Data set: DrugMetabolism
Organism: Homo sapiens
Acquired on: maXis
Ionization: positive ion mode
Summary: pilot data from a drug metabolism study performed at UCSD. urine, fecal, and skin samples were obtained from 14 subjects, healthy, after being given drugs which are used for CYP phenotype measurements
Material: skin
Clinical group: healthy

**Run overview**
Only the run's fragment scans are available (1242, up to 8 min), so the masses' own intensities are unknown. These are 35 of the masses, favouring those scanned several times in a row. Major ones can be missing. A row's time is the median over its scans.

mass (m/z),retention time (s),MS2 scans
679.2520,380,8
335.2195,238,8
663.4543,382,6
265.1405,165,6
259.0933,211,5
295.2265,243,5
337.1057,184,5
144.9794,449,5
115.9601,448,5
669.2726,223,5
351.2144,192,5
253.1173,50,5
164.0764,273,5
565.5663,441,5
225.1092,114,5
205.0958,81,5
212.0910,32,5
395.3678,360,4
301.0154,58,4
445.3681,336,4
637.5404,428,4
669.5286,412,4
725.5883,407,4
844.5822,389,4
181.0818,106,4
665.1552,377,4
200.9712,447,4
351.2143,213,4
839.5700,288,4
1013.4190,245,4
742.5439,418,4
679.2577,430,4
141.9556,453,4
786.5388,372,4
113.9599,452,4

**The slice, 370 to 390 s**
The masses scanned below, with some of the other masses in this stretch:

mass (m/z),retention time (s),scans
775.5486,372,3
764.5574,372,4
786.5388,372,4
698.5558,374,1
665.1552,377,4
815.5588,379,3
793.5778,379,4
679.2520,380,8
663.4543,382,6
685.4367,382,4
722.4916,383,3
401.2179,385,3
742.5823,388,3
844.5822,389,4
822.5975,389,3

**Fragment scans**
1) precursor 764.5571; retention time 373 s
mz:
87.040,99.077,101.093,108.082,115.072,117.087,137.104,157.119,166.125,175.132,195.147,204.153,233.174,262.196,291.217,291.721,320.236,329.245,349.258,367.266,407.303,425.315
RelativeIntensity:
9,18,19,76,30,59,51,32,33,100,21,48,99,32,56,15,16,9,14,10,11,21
Likely the lipid HexCer 36:2;O3 (C42H79NO9, [M+Na]+). Another ion of the same compound would help confirm this. (p = 0.72).
Annotated peaks:
  367.266: C18H39O7+
  349.258: C18H37O6+
  320.236: C23H30N+
  291.217: C15H31O5+
  233.174: C12H25O4+
  175.132: C9H19O3+
  108.082: C7H10N+

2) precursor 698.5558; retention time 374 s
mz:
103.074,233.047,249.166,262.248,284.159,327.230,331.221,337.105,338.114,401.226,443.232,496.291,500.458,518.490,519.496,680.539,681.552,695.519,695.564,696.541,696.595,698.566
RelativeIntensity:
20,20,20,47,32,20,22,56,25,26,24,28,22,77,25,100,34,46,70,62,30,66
Likely the lipid HexCer 34:2;O2 (C40H75NO8, [M+H]+).

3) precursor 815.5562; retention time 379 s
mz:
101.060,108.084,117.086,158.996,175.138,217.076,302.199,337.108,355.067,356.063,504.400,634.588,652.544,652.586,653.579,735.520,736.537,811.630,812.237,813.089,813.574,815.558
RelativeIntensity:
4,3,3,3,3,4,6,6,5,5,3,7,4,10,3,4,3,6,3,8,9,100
Ion formula probably C46H81NaO8P+. Another ion of the same compound would help confirm this.

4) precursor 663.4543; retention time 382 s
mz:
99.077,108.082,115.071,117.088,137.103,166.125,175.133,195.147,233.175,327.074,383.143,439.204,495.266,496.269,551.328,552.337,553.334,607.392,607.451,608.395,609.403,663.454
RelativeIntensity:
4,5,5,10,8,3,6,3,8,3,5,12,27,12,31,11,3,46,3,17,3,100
Tentative: Tris(2,4-di-tert-butylphenyl)phosphate (C42H63O4P, [M+H]+), CC(C)(C)c1ccc(OP(=O)(Oc2ccc(C(C)(C)C)cc2C(C)(C)C)Oc2ccc(C(C)(C)C)cc2C(C)(C)C)c(C(C)(C)C)c1, or a close isomer. Compound class: Organic acids and derivatives / Organic phosphoric acids and derivatives.
Annotated peaks:
  663.454: precursor
  609.403: C38H58O4P+
  607.392: C38H56O4P+
  551.328: C34H48O4P+
  495.266: C30H40O4P+
  439.204: C26H32O4P+
  327.074: C18H16O4P+

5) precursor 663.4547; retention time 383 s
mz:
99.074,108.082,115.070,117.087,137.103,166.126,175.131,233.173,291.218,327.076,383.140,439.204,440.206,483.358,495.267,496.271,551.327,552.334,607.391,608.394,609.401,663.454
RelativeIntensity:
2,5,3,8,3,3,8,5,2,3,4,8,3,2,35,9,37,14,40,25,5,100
Neutral formula C42H63O4P ([M+H]+); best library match Tris(2,4-di-tert-butylphenyl)phosphate, SMILES CC(C)(C)c1ccc(OP(=O)(Oc2ccc(C(C)(C)C)cc2C(C)(C)C)Oc2ccc(C(C)(C)C)cc2C(C)(C)C)c(C(C)(C)C)c1. Belongs to Organic phosphoric acids and derivatives.
Annotated peaks:
  663.454: precursor
  607.391: C38H56O4P+
  551.327: C34H48O4P+
  495.267: C30H40O4P+
  439.204: C26H32O4P+
  383.140: C22H24O4P+

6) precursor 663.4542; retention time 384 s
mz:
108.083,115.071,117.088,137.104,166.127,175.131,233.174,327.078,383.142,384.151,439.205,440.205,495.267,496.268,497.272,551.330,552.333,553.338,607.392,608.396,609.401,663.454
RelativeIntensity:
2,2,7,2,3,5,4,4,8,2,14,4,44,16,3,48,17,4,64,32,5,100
Tris(2,4-di-tert-butylphenyl)phosphate, C42H63O4P, [M+H]+, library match (level 2). SMILES CC(C)(C)c1ccc(OP(=O)(Oc2ccc(C(C)(C)C)cc2C(C)(C)C)Oc2ccc(C(C)(C)C)cc2C(C)(C)C)c(C(C)(C)C)c1 Stereochemistry is not determined. (Organic phosphoric acids and derivatives).
Annotated peaks:
  663.454: precursor
  607.392: C38H56O4P+
  551.330: C34H48O4P+
  495.267: C30H40O4P+
  383.142: C22H24O4P+

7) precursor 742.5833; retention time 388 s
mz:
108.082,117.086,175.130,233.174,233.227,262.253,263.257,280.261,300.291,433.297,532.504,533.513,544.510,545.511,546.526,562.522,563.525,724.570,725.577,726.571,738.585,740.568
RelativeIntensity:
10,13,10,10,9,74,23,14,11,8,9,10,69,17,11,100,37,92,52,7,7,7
Ion C42H80NO9+, likely [M+H]+ of C42H79NO9; structure open. (p = 0.97). Likely class: Sphingolipids.
Annotated peaks:
  724.570: C42H78NO8+
  562.522: C36H68NO3+
  546.526: C36H68NO2+
  544.510: C36H66NO2+
  532.504: C35H66NO2+
  300.291: C18H38NO2+
  280.261: C18H34NO+
  262.253: C18H32N+
  233.227: C17H29+
  233.174: C12H25O4+
  175.130: C9H19O3+

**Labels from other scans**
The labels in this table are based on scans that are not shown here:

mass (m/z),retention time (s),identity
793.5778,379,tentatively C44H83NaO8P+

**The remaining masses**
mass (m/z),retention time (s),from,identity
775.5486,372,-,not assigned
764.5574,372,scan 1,"likely HexCer 36:2;O3, C42H79NO9 [M+Na]+"
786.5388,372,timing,probably [M+2Na-H]+ of the molecule that gives 764.5574 (likely HexCer 36:2;O3)
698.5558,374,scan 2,"likely HexCer 34:2;O2, C40H75NO8 [M+H]+"
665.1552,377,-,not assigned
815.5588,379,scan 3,tentatively C46H81NaO8P+
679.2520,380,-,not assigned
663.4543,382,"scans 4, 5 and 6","putatively Tris(2,4-di-tert-butylphenyl)phosphate, C42H63O4P [M+H]+, usually a lab contaminant"
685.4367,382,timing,"probably [M+Na]+ of the molecule that gives 663.4543 (putatively Tris(2,4-di-tert-butylphenyl)phosphate), usually a lab contaminant"
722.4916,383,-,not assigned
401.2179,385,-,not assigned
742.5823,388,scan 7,probably C42H79NO9 [M+H]+
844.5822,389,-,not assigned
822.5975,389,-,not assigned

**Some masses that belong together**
- At 372 s, 2 masses probably come from one molecule, likely HexCer 36:2;O3 (C42H79NO9): 764.5574 [M+Na]+ and 786.5388 [M+2Na-H]+.
- At 382 s, 2 masses probably come from one molecule, putatively Tris(2,4-di-tert-butylphenyl)phosphate (C42H63O4P), usually a lab contaminant: 663.4543 [M+H]+ and 685.4367 [M+Na]+.